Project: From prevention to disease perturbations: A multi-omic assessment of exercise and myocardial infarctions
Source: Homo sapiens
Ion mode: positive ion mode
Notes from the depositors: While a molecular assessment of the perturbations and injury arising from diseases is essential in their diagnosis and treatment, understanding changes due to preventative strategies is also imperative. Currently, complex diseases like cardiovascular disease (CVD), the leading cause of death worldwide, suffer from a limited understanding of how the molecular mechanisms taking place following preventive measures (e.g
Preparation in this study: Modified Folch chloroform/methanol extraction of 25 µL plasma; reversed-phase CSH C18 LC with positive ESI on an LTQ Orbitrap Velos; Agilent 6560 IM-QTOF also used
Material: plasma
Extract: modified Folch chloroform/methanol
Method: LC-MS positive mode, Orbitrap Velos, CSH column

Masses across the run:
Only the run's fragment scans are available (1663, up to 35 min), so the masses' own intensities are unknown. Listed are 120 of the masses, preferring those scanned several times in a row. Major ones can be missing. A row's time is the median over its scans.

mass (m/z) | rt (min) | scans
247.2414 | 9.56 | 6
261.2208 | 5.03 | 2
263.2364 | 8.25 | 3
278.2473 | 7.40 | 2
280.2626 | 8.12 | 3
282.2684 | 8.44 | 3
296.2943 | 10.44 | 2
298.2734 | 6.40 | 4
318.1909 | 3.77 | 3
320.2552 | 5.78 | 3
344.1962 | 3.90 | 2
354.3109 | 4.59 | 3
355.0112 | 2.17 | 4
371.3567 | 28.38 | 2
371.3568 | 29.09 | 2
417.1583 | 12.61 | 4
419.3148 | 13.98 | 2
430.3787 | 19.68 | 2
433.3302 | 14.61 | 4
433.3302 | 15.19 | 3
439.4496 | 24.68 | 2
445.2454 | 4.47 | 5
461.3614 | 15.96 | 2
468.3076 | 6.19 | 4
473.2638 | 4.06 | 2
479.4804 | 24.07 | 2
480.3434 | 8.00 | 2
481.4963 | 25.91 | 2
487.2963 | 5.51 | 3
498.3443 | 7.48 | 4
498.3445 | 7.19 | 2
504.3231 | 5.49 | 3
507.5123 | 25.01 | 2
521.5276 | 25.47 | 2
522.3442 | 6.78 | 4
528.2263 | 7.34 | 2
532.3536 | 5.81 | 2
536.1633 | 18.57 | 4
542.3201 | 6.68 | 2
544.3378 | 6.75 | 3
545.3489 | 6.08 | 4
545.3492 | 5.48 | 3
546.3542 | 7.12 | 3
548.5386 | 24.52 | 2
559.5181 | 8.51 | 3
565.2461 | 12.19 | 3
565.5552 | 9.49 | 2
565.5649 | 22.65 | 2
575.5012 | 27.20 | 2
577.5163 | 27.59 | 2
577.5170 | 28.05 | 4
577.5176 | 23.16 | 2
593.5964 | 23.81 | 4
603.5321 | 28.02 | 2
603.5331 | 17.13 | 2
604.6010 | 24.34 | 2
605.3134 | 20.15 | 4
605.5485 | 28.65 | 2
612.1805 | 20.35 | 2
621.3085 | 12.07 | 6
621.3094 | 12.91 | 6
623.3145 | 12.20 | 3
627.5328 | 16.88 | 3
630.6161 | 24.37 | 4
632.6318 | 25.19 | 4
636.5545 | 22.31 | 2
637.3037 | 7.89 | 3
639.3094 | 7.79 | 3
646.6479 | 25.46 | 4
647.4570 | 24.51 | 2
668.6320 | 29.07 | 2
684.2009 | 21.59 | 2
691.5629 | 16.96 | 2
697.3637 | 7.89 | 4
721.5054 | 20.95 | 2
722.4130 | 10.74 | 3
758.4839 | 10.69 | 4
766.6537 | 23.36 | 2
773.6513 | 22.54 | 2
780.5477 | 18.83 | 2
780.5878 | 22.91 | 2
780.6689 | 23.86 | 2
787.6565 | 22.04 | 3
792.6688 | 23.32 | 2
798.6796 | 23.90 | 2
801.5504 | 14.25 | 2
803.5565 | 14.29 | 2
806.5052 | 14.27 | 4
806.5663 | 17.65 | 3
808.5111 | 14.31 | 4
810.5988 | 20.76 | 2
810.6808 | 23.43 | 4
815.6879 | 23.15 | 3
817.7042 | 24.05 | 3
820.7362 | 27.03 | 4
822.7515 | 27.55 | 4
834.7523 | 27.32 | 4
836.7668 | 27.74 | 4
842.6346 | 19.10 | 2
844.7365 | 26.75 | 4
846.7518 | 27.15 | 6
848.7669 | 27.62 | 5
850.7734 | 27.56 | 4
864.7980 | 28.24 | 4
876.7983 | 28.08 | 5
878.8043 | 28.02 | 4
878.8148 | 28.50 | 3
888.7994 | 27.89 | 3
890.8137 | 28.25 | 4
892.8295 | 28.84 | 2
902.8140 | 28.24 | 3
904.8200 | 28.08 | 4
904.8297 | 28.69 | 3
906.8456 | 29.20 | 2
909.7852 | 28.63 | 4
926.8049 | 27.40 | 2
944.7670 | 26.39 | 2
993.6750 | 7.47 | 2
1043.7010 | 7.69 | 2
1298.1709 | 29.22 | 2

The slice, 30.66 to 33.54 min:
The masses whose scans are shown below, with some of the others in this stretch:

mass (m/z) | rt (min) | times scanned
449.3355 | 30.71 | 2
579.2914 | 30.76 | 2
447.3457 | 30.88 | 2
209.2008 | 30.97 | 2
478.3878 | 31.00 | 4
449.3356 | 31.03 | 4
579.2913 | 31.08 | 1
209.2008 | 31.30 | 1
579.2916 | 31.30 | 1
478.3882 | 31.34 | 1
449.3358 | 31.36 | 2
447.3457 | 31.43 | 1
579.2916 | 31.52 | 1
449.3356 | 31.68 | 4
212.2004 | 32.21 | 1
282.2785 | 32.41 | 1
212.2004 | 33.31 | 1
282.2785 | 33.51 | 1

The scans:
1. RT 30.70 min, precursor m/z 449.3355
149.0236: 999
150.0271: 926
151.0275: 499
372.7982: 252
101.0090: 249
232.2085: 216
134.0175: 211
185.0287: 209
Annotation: Best ion formula, uncertain: C26H45N2O4+. A better scan would help confirm this.

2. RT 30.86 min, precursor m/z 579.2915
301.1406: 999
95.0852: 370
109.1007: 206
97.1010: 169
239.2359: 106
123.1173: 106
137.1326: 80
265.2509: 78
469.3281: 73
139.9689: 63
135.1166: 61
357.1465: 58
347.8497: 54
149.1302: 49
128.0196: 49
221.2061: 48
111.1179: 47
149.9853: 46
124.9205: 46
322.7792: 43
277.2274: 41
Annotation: Best ion formula, uncertain: C32H44NaO8+. Confidence 0.59.
Annotated peaks: 357.1465 = C22H22NaO3+; 301.1406 = C16H22NaO4+; 265.2509 = C16H34NaO+; 239.2359 = C16H31O+; 137.1326 = C10H17+; 135.1166 = C10H15+; 123.1173 = C9H15+; 109.1007 = C8H13+; 97.1010 = C7H13+; 95.0852 = C7H11+

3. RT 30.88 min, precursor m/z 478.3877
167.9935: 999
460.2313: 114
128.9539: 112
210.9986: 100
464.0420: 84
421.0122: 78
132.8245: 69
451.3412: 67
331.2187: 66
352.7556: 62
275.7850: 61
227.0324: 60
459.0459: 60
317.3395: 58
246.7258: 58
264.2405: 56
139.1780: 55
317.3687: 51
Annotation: Best ion formula, uncertain: C29H52NO4+. A better scan would help confirm this. Much of the strong signal is not assigned to this ion.

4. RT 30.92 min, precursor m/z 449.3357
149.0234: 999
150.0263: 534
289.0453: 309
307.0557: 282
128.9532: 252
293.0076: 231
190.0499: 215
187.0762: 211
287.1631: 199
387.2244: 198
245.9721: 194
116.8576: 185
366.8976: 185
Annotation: Best ion formula, uncertain: C26H45N2O4+.

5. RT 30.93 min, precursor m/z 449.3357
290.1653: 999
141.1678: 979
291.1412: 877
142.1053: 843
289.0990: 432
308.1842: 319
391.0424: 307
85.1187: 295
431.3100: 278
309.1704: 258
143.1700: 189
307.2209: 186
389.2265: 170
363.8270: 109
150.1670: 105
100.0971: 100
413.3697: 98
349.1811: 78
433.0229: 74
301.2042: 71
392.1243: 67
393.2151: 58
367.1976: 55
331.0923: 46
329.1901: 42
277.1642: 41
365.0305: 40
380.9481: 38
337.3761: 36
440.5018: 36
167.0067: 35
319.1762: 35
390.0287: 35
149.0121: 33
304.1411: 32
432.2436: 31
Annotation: Best ion formula, uncertain: C26H45N2O4+. A better scan would help confirm this. Much of the strong signal is not assigned to this ion.

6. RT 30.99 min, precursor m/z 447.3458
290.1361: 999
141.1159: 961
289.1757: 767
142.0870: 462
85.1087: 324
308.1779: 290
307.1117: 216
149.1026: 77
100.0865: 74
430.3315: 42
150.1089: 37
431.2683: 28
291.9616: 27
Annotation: Best ion formula, uncertain: C28H47O4+. A better scan would help confirm this. Much of the strong signal is not assigned to this ion.

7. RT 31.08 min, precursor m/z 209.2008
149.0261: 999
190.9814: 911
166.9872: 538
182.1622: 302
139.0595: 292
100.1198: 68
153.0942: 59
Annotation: Likely siloxane background ion. A better scan would help confirm this. Confidence 0.85.

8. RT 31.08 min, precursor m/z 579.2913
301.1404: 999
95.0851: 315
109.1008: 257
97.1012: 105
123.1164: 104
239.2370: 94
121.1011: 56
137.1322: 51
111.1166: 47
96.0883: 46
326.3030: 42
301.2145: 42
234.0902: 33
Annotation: Best ion formula, uncertain: C32H44NaO8+. Confidence 0.59.
Annotated peaks: 301.2145 = C18H30NaO2+; 301.1404 = C16H22NaO4+; 239.2370 = C16H31O+; 137.1322 = C10H17+; 123.1164 = C9H15+; 121.1011 = C9H13+; 111.1166 = C8H15+; 109.1008 = C8H13+; 97.1012 = C7H13+; 95.0851 = C7H11+

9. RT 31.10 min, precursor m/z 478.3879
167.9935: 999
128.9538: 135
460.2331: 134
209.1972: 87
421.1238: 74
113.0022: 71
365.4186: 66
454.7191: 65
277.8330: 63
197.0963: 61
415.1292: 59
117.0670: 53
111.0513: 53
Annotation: Best ion formula, uncertain: C29H52NO4+. A better scan would help confirm this. Much of the strong signal is not assigned to this ion.

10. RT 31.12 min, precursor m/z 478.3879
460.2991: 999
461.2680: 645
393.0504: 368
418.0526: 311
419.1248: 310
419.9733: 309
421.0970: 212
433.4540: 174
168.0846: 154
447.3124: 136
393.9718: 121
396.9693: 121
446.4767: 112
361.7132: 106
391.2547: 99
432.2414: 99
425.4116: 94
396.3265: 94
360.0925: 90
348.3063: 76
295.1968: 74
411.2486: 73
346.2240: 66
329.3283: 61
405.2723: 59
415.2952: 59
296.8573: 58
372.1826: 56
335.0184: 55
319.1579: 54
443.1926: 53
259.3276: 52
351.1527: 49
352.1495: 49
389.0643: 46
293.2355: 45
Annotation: Best ion formula, uncertain: C29H52NO4+. Much of the strong signal is not assigned to this ion.

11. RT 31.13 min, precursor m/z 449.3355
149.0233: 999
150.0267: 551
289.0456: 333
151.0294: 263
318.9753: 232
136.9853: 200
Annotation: Best ion formula, uncertain: C26H45N2O4+. A better scan would help confirm this.

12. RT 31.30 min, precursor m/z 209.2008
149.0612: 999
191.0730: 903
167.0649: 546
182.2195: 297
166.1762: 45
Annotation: Likely siloxane background ion. A better scan would help confirm this. Confidence 0.81.

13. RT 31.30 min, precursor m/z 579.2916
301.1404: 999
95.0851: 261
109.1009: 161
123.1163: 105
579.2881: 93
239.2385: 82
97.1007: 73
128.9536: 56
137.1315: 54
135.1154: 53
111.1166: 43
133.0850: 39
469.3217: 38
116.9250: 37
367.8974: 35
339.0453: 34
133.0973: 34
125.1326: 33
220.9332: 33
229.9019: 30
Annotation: Best ion formula, uncertain: C32H44NaO8+. Confidence 0.59.
Annotated peaks: 579.2881 = C32H44NaO8+ precursor; 301.1404 = C16H22NaO4+; 137.1315 = C10H17+; 123.1163 = C9H15+; 111.1166 = C8H15+; 109.1009 = C8H13+; 97.1007 = C7H13+; 95.0851 = C7H11+

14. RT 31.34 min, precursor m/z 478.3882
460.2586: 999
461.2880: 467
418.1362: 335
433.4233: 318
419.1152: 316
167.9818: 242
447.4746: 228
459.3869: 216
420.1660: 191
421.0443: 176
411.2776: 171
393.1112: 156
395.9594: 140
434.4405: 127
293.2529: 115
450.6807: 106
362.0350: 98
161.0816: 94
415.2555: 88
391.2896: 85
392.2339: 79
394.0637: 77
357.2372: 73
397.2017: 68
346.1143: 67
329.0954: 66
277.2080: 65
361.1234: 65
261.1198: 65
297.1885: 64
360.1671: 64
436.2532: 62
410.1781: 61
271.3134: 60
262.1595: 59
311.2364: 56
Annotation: Best ion formula, uncertain: C29H52NO4+. A better scan would help confirm this. Much of the strong signal is not assigned to this ion.

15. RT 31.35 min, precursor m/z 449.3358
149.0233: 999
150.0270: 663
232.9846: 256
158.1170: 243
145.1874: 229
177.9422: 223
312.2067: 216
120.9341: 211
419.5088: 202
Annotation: Best ion formula, uncertain: C26H45N2O4+.

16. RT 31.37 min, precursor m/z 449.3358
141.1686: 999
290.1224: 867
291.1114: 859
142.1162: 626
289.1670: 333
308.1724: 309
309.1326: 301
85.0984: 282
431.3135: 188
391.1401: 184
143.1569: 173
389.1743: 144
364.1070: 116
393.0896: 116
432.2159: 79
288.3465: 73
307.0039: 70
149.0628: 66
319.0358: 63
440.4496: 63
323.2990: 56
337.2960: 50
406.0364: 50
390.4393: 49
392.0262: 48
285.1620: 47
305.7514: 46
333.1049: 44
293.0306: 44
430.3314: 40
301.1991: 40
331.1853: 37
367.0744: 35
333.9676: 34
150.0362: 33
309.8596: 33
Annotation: Best ion formula, uncertain: C26H45N2O4+. A better scan would help confirm this. Much of the strong signal is not assigned to this ion.

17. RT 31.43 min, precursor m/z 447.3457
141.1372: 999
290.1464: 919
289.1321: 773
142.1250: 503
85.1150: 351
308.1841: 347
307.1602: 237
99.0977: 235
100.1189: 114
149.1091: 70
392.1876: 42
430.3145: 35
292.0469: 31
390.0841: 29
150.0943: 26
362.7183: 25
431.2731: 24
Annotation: Best ion formula, uncertain: C28H47O4+. A better scan would help confirm this. Much of the strong signal is not assigned to this ion.

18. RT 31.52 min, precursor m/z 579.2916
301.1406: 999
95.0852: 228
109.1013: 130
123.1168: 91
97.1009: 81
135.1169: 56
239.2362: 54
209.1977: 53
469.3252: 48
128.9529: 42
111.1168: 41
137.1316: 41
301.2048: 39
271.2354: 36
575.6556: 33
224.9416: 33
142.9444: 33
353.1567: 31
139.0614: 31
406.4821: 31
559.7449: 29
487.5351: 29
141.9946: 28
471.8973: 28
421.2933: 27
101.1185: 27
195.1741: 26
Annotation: Best ion formula, uncertain: C32H44NaO8+. Confidence 0.59.
Annotated peaks: 301.1406 = C16H22NaO4+; 239.2362 = C16H31O+; 137.1316 = C10H17+; 135.1169 = C10H15+; 123.1168 = C9H15+; 111.1168 = C8H15+; 109.1013 = C8H13+; 97.1009 = C7H13+; 95.0852 = C7H11+

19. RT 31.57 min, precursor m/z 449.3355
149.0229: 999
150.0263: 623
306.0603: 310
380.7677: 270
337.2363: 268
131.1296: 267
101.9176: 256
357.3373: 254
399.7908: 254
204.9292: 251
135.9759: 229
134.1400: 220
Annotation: Best ion formula, uncertain: C26H45N2O4+. A better scan would help confirm this.

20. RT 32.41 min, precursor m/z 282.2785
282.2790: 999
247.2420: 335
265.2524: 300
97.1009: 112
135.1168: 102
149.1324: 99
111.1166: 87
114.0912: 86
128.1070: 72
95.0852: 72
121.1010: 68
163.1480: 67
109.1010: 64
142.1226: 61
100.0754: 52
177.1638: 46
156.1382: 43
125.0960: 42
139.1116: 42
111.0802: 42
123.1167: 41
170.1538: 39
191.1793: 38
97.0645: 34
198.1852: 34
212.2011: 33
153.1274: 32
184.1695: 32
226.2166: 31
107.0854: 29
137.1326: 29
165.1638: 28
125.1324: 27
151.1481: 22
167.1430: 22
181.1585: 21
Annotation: A weak lead: FA 18:1 amide, C18H35NO, [M+H]+. Confidence 0.61.
Annotated peaks: 282.2790 = C18H36NO+ precursor; 265.2524 = C18H33O+ (loss of NH3); 247.2420 = C18H31+ (loss of H2O + NH3); 226.2166 = C14H28NO+ (loss of C4H8); 212.2011 = C13H26NO+ (loss of C5H10); 198.1852 = C12H24NO+ (loss of C6H12); 184.1695 = C11H22NO+ (loss of C7H14); 181.1585 = C12H21O+ (loss of C6H15N); 170.1538 = C10H20NO+ (loss of C8H16); 167.1430 = C11H19O+ (loss of C7H17N); 165.1638 = C12H21+ (loss of C6H15NO); 156.1382 = C9H18NO+ (loss of C9H18); 153.1274 = C10H17O+ (loss of C8H19N); 151.1481 = C11H19+ (loss of C7H17NO); 149.1324 = C11H17+; 142.1226 = C8H16NO+ (loss of C10H20); 139.1116 = C9H15O+ (loss of C9H21N); 137.1326 = C10H17+ (loss of C8H19NO); 135.1168 = C10H15+; 128.1070 = C7H14NO+ (loss of C11H22); 125.1324 = C9H17+ (loss of C9H19NO); 125.0960 = C8H13O+ (loss of C10H23N); 123.1167 = C9H15+ (loss of C9H21NO); 121.1010 = C9H13+; 114.0912 = C6H12NO+ (loss of C12H24); 111.1166 = C8H15+ (loss of C10H21NO); 111.0802 = C7H11O+ (loss of C11H25N); 109.1010 = C8H13+ (loss of C10H23NO); 107.0854 = C8H11+; 100.0754 = C5H10NO+ (loss of C13H26); 97.1009 = C7H13+ (loss of C11H23NO); 97.0645 = C6H9O+ (loss of C12H27N); 95.0852 = C7H11+ (loss of C11H25NO)

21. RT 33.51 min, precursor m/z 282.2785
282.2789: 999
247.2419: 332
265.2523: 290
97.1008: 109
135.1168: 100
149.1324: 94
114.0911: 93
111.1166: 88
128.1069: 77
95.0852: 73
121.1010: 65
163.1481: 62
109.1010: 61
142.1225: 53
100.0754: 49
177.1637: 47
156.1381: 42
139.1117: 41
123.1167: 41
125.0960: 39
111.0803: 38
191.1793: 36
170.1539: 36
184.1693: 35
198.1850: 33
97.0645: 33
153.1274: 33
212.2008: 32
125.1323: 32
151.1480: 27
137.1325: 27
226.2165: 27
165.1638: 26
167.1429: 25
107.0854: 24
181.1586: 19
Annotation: A weak lead: FA 18:1 amide, C18H35NO, [M+H]+. Confidence 0.61.
Annotated peaks: 282.2789 = C18H36NO+ precursor; 265.2523 = C18H33O+ (loss of NH3); 247.2419 = C18H31+ (loss of H2O + NH3); 226.2165 = C14H28NO+ (loss of C4H8); 212.2008 = C13H26NO+ (loss of C5H10); 198.1850 = C12H24NO+ (loss of C6H12); 184.1693 = C11H22NO+ (loss of C7H14); 181.1586 = C12H21O+ (loss of C6H15N); 170.1539 = C10H20NO+ (loss of C8H16); 167.1429 = C11H19O+ (loss of C7H17N); 165.1638 = C12H21+ (loss of C6H15NO); 156.1381 = C9H18NO+ (loss of C9H18); 153.1274 = C10H17O+ (loss of C8H19N); 151.1480 = C11H19+ (loss of C7H17NO); 149.1324 = C11H17+; 142.1225 = C8H16NO+ (loss of C10H20); 139.1117 = C9H15O+ (loss of C9H21N); 137.1325 = C10H17+ (loss of C8H19NO); 135.1168 = C10H15+; 128.1069 = C7H14NO+ (loss of C11H22); 125.1323 = C9H17+ (loss of C9H19NO); 125.0960 = C8H13O+ (loss of C10H23N); 123.1167 = C9H15+ (loss of C9H21NO); 121.1010 = C9H13+; 114.0911 = C6H12NO+ (loss of C12H24); 111.1166 = C8H15+ (loss of C10H21NO); 111.0803 = C7H11O+ (loss of C11H25N); 109.1010 = C8H13+ (loss of C10H23NO); 107.0854 = C8H11+; 100.0754 = C5H10NO+ (loss of C13H26); 97.1008 = C7H13+ (loss of C11H23NO); 97.0645 = C6H9O+ (loss of C12H27N); 95.0852 = C7H11+ (loss of C11H25NO)

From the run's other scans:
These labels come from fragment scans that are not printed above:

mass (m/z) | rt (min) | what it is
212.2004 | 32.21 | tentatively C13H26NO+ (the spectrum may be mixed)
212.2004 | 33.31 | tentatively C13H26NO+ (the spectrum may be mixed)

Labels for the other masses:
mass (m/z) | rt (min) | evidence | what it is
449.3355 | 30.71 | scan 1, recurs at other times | tentatively C26H45N2O4+ (perhaps background, or a peak's tail)
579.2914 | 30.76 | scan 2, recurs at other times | tentatively C32H44NaO8+ (perhaps background, or a peak's tail)
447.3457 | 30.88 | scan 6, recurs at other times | tentatively C28H47O4+ (the spectrum may be mixed) (perhaps background, or a peak's tail)
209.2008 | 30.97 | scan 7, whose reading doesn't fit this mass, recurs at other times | unassigned (perhaps background, or a peak's tail)
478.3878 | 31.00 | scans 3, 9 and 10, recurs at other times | tentatively C29H52NO4+ (the spectrum may be mixed) (perhaps background, or a peak's tail)
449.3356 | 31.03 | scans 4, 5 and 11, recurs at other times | tentatively C26H45N2O4+ (perhaps background, or a peak's tail)
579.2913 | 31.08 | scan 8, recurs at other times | tentatively C32H44NaO8+ (perhaps background, or a peak's tail)
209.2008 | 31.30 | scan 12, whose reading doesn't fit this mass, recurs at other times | unassigned (perhaps background, or a peak's tail)
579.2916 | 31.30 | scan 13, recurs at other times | tentatively C32H44NaO8+ (perhaps background, or a peak's tail)
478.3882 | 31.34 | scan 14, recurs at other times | tentatively C29H52NO4+ (the spectrum may be mixed) (perhaps background, or a peak's tail)
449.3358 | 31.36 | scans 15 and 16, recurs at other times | tentatively C26H45N2O4+ (perhaps background, or a peak's tail)
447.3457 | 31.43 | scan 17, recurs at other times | tentatively C28H47O4+ (the spectrum may be mixed) (perhaps background, or a peak's tail)
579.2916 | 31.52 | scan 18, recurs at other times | tentatively C32H44NaO8+ (perhaps background, or a peak's tail)
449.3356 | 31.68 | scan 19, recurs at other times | tentatively C26H45N2O4+ (perhaps background, or a peak's tail)
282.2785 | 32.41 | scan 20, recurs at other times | tentatively FA 18:1 amide, C18H35NO [M+H]+, usually a lab contaminant (perhaps background, or a peak's tail)
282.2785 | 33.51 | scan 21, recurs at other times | tentatively FA 18:1 amide, C18H35NO [M+H]+, usually a lab contaminant (perhaps background, or a peak's tail)